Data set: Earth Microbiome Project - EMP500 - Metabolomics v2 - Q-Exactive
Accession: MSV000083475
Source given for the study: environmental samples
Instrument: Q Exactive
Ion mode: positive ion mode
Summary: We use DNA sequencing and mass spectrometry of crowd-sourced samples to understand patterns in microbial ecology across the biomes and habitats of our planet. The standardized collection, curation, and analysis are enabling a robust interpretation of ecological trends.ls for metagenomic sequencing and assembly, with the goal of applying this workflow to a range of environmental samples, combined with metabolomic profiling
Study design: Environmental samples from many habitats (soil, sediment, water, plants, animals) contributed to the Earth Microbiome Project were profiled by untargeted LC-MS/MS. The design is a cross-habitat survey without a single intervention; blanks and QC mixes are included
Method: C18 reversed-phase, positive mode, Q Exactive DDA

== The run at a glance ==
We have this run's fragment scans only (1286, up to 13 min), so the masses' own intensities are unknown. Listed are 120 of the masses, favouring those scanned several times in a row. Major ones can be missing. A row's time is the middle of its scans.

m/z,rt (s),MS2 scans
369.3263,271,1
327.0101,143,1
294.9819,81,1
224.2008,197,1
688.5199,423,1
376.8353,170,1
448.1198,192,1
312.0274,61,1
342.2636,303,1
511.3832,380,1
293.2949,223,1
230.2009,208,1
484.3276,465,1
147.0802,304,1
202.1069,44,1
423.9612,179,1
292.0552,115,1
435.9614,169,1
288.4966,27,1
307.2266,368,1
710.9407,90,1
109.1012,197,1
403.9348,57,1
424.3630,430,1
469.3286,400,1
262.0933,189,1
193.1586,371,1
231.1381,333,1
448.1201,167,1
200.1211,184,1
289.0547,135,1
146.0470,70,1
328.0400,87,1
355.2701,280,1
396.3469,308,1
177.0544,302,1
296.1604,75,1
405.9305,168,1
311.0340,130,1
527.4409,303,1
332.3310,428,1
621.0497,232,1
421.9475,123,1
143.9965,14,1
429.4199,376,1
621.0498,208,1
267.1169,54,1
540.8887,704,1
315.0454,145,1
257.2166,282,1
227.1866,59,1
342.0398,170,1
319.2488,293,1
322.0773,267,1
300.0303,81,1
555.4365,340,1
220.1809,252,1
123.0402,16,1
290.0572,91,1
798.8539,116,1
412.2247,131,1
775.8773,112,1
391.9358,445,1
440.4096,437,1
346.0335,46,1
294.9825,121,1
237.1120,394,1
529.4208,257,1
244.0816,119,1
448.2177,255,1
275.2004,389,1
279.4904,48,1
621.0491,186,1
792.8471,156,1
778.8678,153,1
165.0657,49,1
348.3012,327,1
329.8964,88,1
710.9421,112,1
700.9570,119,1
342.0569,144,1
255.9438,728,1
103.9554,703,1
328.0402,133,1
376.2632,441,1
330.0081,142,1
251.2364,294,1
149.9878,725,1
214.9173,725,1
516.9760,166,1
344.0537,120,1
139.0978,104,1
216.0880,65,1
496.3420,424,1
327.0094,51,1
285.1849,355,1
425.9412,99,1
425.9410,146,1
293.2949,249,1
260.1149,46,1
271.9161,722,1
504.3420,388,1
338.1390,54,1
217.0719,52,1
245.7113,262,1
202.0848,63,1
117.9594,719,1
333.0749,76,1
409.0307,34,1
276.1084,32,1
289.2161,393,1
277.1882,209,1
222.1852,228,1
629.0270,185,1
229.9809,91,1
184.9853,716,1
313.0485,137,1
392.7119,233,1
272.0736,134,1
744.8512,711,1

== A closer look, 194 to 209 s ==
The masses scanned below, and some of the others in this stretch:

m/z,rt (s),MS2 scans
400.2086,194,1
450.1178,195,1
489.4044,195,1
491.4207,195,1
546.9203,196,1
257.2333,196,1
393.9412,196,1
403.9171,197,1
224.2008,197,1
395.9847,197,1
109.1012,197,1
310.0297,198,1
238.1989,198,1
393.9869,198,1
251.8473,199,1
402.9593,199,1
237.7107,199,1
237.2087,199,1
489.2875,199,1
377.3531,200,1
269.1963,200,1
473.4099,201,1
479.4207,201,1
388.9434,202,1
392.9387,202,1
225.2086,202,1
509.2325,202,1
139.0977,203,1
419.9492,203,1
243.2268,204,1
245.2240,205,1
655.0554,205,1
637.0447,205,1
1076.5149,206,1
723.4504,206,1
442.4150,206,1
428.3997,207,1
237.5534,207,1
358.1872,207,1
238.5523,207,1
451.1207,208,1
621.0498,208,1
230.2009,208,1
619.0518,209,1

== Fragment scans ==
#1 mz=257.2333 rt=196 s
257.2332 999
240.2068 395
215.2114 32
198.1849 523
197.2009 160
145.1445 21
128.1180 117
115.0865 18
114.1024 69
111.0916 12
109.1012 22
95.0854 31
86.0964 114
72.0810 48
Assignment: Level 3: related to the [M+H]+ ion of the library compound, CCCCCCC(=O)NCCCCN=C(N)N, with +CH2 (+14.0157 Da). So [M+H]+ of C13H28N4O. Likely change: one more CH2 (methylated form or homolog). Treat the relationship as a lead only.
Assigned peaks: 72.0810 C4H10N+; 86.0964 C5H12N+; 95.0854 C7H11+; 109.1012 C8H13+; 111.0916 C6H11N2+; 114.1024 C5H12N3+; 115.0865 C5H11N2O+; 128.1180 C6H14N3+; 197.2009 C12H25N2+ (loss of CH4N2O); 198.1849 C12H24NO+ (loss of CH5N3); 215.2114 C12H27N2O+ (loss of CH2N2); 240.2068 C13H26N3O+ (loss of NH3); 257.2332 C13H29N4O+ precursor

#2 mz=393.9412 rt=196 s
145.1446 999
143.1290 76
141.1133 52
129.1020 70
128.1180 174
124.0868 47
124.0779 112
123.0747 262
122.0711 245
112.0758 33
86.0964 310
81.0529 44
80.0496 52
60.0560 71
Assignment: Small ions: 145.1446 C6H17N4+, 143.1290 C6H15N4+, 141.1133 C6H13N4+, 129.1020 C6H13N2O+, 128.1180 C6H14N3+, 122.0711 C6H8N3+, 86.0964 C5H12N+, 80.0496 C5H6N+. No formula scored well. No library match.

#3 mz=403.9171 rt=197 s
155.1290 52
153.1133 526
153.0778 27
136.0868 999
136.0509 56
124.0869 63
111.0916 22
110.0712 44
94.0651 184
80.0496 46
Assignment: Small ions: 155.1290 C7H15N4+, 153.1133 C7H13N4+, 136.0868 C7H10N3+, 124.0869 C6H10N3+, 94.0651 C6H8N+. No formula scored well. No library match.

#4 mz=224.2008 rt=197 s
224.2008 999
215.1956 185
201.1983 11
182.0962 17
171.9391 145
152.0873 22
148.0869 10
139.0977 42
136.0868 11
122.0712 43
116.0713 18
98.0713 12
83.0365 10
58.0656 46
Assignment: Ion formula probably C14H26NO+.

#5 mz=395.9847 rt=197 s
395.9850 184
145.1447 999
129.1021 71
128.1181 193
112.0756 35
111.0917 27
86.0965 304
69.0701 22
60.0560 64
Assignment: Small ions: 145.1447 C6H17N4+, 129.1021 C6H13N2O+, 128.1181 C6H14N3+, 86.0965 C5H12N+. No formula scored well. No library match.

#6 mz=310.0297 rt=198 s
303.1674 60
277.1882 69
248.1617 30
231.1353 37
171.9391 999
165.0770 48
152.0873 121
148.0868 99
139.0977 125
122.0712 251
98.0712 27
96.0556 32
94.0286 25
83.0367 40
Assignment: Likely formula C11H12BrN5O ([M+H]+, ion C11H13BrN5O+). (p = 0.93).
Assigned peaks: 122.0712 C6H8N3+; 139.0977 C6H11N4+; 148.0868 C8H10N3+; 165.0770 C7H9N4O+; 171.9391 C5H3BrNO+
Chance of each structure for C11H12BrN5O [M+H]+: Nc1ncc(CC=CNC(=O)c2cc(Br)c[nH]2)[nH]1, p=0.16; N=c1[nH]cc(C=CCNC(=O)c2ccc(Br)[nH]2)[nH]1, p=0.08; NC1=NCC(=CC2CN=C(c3cc(Br)c[nH]3)O2)N1, p=0.05; not listed, p=0.71

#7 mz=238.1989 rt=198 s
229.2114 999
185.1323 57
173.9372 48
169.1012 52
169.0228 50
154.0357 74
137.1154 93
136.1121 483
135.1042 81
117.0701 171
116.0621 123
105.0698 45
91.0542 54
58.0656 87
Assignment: No formula scored well. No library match.

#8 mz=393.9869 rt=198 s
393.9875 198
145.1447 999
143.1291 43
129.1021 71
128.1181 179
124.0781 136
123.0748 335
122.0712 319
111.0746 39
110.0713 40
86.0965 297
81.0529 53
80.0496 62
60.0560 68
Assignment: Likely formula C11H17Br2N5O ([M+H]+, ion C11H18Br2N5O+). (p = 0.93). Class: Carboxylic acids and derivatives.
Assigned peaks: 80.0496 C5H6N+; 86.0965 C5H12N+; 110.0713 C5H8N3+; 122.0712 C6H8N3+; 128.1181 C6H14N3+; 129.1021 C6H13N2O+; 143.1291 C6H15N4+; 145.1447 C6H17N4+; 393.9875 C11H18Br2N5O+ precursor
Chance of each structure for C11H17Br2N5O [M+H]+: N=C(N)NCCCCCNC(=O)c1cc(Br)c(Br)[nH]1 (in silico), p=0.17; not listed, p=0.83

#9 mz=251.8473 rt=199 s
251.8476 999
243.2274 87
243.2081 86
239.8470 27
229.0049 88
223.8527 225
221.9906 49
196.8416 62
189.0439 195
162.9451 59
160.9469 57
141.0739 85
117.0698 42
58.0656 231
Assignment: Mass differences fit CO to 223.8527. No formula scored well. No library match.

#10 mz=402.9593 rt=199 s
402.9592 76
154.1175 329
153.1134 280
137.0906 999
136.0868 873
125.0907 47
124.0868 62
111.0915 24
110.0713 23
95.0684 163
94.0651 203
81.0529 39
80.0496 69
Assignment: Small ions: 153.1134 C7H13N4+, 136.0868 C7H10N3+, 124.0868 C6H10N3+, 94.0651 C6H8N+, 80.0496 C5H6N+. No formula scored well. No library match.

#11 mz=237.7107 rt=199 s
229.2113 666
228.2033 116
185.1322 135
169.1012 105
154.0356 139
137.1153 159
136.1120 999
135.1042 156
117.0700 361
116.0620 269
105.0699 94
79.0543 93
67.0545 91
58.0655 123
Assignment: No formula scored well. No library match.

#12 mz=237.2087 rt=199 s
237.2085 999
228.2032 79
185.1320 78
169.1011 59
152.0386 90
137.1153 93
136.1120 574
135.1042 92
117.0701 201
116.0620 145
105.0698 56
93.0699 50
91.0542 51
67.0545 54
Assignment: Small ions: 136.1120 C9H14N+. No formula scored well. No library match.

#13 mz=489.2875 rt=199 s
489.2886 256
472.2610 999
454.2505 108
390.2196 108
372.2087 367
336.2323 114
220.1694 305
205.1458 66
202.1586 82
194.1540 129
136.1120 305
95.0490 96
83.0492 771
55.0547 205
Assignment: Mass differences fit NH3 to 472.2610, H2O + NH3 to 454.2505. Small ions: 136.1120 C9H14N+, 95.0490 C6H7O+, 83.0492 C5H7O+. Candidate ion formulas, none certain: C28H42ClN2O3+, score 0.15. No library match.

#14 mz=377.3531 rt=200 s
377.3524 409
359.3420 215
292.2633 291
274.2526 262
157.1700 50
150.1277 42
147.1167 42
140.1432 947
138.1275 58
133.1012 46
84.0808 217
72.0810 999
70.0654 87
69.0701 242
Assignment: Likely formula C24H44N2O ([M+H]+, ion C24H45N2O+). (p = 0.92).
Assigned peaks: 69.0701 C5H9+; 70.0654 C4H8N+; 72.0810 C4H10N+; 84.0808 C5H10N+; 133.1012 C10H13+; 138.1275 C9H16N+; 140.1432 C9H18N+; 147.1167 C11H15+; 150.1277 C10H16N+; 157.1700 C9H21N2+; 274.2526 C19H32N+; 292.2633 C19H34NO+ (loss of C5H11N); 359.3420 C24H43N2+ (loss of H2O); 377.3524 C24H45N2O+ precursor

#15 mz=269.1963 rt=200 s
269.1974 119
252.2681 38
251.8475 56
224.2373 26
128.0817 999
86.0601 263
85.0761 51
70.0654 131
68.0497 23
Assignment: Ion formula probably C13H25N4O2+. (p = 0.56).
Assigned peaks: 70.0654 C4H8N+; 85.0761 C4H9N2+; 86.0601 C4H8NO+; 128.0817 C5H10N3O+; 269.1974 C13H25N4O2+ precursor

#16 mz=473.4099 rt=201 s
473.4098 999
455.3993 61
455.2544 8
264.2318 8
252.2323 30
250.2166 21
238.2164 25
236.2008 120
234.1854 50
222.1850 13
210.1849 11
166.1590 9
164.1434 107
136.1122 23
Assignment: Ion formula probably C30H53N2O2+. (p = 0.89).
Assigned peaks: 136.1122 C9H14N+; 164.1434 C11H18N+; 166.1590 C11H20N+; 210.1849 C13H24NO+; 222.1850 C14H24NO+; 234.1854 C15H24NO+; 236.2008 C15H26NO+; 238.2164 C15H28NO+; 250.2166 C16H28NO+; 252.2323 C16H30NO+; 264.2318 C17H30NO+; 455.3993 C30H51N2O+ (loss of H2O); 473.4098 C30H53N2O2+ precursor
Chance of each structure for C30H52N2O2 [M+H]+: CC1CN2CCCC3CCCCCCC4OC5C(CCCCCC(C1=O)C32)CCCN5CC4C, p=0.12; not listed, p=0.88

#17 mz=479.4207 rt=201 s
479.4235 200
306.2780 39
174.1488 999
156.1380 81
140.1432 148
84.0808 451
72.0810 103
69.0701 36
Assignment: Ion formula probably C29H55N2O3+. (p = 0.83).
Assigned peaks: 72.0810 C4H10N+; 84.0808 C5H10N+; 140.1432 C9H18N+; 156.1380 C9H18NO+; 174.1488 C9H20NO2+; 479.4235 C29H55N2O3+ precursor

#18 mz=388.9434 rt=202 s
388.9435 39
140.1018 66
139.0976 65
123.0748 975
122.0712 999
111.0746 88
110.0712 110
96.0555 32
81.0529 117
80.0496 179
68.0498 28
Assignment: Small ions: 139.0976 C6H11N4+, 122.0712 C6H8N3+, 110.0712 C5H8N3+, 80.0496 C5H6N+. No formula scored well. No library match.

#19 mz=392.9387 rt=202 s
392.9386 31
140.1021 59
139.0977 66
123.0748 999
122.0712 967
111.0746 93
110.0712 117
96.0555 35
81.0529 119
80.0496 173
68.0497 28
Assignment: Small ions: 139.0977 C6H11N4+, 122.0712 C6H8N3+, 110.0712 C5H8N3+, 80.0496 C5H6N+. No formula scored well. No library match.

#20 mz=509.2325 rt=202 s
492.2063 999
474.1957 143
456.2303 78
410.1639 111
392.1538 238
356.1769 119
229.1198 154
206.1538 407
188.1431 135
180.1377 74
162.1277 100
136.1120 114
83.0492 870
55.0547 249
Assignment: Ion formula probably C26H33N6O3S+. (p = 0.57).
Assigned peaks: 55.0547 C4H7+; 83.0492 C5H7O+; 136.1120 C9H14N+; 162.1277 C11H16N+; 180.1377 C11H18NO+; 188.1431 C13H18N+; 206.1538 C13H20NO+; 229.1198 C11H13N6+; 392.1538 C21H22N5OS+; 410.1639 C21H24N5O2S+ (loss of C5H9NO); 474.1957 C26H28N5O2S+ (loss of H2O + NH3); 492.2063 C26H30N5O3S+ (loss of NH3)

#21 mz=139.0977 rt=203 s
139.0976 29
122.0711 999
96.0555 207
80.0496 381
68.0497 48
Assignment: Likely formula C6H10N4 ([M+H]+, ion C6H11N4+). (p = 0.85).
Assigned peaks: 68.0497 C4H6N+ (loss of C2H5N3); 80.0496 C5H6N+ (loss of CH5N3); 96.0555 C4H6N3+ (loss of C2H5N); 122.0711 C6H8N3+ (loss of NH3); 139.0976 C6H11N4+ precursor

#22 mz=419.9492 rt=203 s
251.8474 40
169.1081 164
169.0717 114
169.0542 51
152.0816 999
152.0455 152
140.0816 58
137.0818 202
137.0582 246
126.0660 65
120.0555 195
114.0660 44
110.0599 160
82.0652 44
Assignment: Small ions: 169.1081 C7H13N4O+, 169.0717 C6H9N4O2+, 152.0816 C7H10N3O+, 152.0455 C6H6N3O2+, 140.0816 C6H10N3O+, 137.0818 C6H9N4+, 126.0660 C5H8N3O+, 120.0555 C6H6N3+, 110.0599 C6H8NO+. No formula scored well. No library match.

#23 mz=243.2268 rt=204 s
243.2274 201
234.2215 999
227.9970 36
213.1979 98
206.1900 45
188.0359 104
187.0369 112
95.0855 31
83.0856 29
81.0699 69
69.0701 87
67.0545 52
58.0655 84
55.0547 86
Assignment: No formula scored well. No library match.

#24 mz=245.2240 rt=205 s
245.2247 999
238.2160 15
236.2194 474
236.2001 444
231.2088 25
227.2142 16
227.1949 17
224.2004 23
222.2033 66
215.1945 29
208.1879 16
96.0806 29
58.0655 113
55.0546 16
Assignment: Small ions: 58.0655 C3H8N+. No formula scored well. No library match.

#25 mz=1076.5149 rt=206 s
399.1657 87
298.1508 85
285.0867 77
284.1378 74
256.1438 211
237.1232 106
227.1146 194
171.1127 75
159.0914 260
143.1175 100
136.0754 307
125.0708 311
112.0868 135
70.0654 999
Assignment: Small ions: 171.1127 C8H15N2O2+, 159.0914 C10H11N2+, 143.1175 C7H15N2O+, 136.0754 C8H10NO+, 125.0708 C6H9N2O+, 112.0868 C5H10N3+, 70.0654 C4H8N+. No formula scored well. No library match.

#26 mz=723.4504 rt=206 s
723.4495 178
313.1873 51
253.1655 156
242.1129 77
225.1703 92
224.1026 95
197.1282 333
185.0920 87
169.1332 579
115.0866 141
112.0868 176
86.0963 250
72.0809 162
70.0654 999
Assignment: Ion formula probably C33H59N10O8+. (p = 0.51).
Assigned peaks: 70.0654 C4H8N+; 72.0809 C4H10N+; 86.0963 C5H12N+; 112.0868 C5H10N3+; 115.0866 C5H11N2O+; 169.1332 C9H17N2O+; 185.0920 C8H13N2O3+; 197.1282 C10H17N2O2+; 224.1026 C10H14N3O3+; 225.1703 C11H21N4O+; 242.1129 C10H16N3O4+; 253.1655 C12H21N4O2+; 723.4495 C33H59N10O8+ precursor

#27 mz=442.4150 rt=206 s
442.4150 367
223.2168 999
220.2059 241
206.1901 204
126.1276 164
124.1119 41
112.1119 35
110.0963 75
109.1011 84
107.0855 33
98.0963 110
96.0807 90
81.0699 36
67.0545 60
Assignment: Candidate ion formulas, none certain: C29H52N3+, score 0.63. Under C29H52N3+: assigned ions: 223.2168 C14H27N2+, 220.2059 C15H26N+, 206.1901 C14H24N+, 126.1276 C8H16N+, 124.1119 C8H14N+, 110.0963 C7H12N+, 109.1011 C8H13+, 98.0963 C6H12N+, 96.0807 C6H10N+, 67.0545 C5H7+. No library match.

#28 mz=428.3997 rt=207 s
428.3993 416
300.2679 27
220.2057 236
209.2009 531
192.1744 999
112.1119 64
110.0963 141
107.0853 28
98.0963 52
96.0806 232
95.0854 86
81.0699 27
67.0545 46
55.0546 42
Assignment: Ion formula probably C28H50N3+. (p = 0.51).
Assigned peaks: 55.0546 C4H7+; 67.0545 C5H7+; 95.0854 C7H11+; 96.0806 C6H10N+; 98.0963 C6H12N+; 110.0963 C7H12N+; 112.1119 C7H14N+; 192.1744 C13H22N+; 209.2009 C13H25N2+; 220.2057 C15H26N+; 428.3993 C28H50N3+ precursor

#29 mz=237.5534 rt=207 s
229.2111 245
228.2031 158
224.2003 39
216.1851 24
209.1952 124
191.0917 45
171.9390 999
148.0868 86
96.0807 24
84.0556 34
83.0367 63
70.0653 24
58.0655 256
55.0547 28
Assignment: No formula scored well. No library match.

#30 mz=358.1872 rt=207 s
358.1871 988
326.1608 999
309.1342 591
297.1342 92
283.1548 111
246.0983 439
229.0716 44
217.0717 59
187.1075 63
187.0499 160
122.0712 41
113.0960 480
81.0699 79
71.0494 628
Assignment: Likely formula C18H23N5O3 ([M+H]+, ion C18H24N5O3+). (p = 0.78).
Assigned peaks: 71.0494 C4H7O+; 81.0699 C6H9+; 113.0960 C7H13O+; 122.0712 C6H8N3+; 187.0499 C10H7N2O2+; 187.1075 C8H15N2O3+; 217.0717 C10H9N4O2+; 229.0716 C11H9N4O2+; 246.0983 C11H12N5O2+; 283.1548 C16H19N4O+ (loss of C2H5NO2); 297.1342 C16H17N4O2+ (loss of C2H7NO); 309.1342 C17H17N4O2+; 326.1608 C17H20N5O2+ (loss of CH4O); 358.1871 C18H24N5O3+ precursor

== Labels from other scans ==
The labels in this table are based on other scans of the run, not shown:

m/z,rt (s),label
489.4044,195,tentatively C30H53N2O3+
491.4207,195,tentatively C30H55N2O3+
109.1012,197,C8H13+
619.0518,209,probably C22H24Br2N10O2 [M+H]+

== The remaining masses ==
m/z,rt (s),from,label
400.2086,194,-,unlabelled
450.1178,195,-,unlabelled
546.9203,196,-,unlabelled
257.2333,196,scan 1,probably C13H28N4O [M+H]+
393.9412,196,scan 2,unlabelled
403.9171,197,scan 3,unlabelled
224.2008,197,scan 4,tentatively C14H26NO+
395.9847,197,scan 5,unlabelled
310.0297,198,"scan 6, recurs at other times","probably C11H12BrN5O [M+H]+ (perhaps background, or a peak's tail)"
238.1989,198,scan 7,unlabelled
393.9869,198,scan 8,probably C11H17Br2N5O [M+H]+
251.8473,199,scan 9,unlabelled
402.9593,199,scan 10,unlabelled
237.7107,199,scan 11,unlabelled
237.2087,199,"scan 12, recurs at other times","unlabelled (perhaps background, or a peak's tail)"
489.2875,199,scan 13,unlabelled
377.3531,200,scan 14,probably C24H44N2O [M+H]+
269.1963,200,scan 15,tentatively C13H25N4O2+
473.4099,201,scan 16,tentatively C30H53N2O2+
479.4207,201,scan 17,tentatively C29H55N2O3+
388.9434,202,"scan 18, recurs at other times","unlabelled (perhaps background, or a peak's tail)"
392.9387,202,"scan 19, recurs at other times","unlabelled (perhaps background, or a peak's tail)"
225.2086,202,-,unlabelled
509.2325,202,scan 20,tentatively C26H33N6O3S+
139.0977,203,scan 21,probably C6H10N4 [M+H]+
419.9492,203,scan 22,unlabelled
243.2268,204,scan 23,unlabelled
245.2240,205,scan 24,unlabelled
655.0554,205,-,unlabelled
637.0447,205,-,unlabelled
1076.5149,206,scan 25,unlabelled
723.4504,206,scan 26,tentatively C33H59N10O8+
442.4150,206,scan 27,unlabelled
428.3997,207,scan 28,tentatively C28H50N3+
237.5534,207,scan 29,unlabelled
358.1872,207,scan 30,probably C18H23N5O3 [M+H]+
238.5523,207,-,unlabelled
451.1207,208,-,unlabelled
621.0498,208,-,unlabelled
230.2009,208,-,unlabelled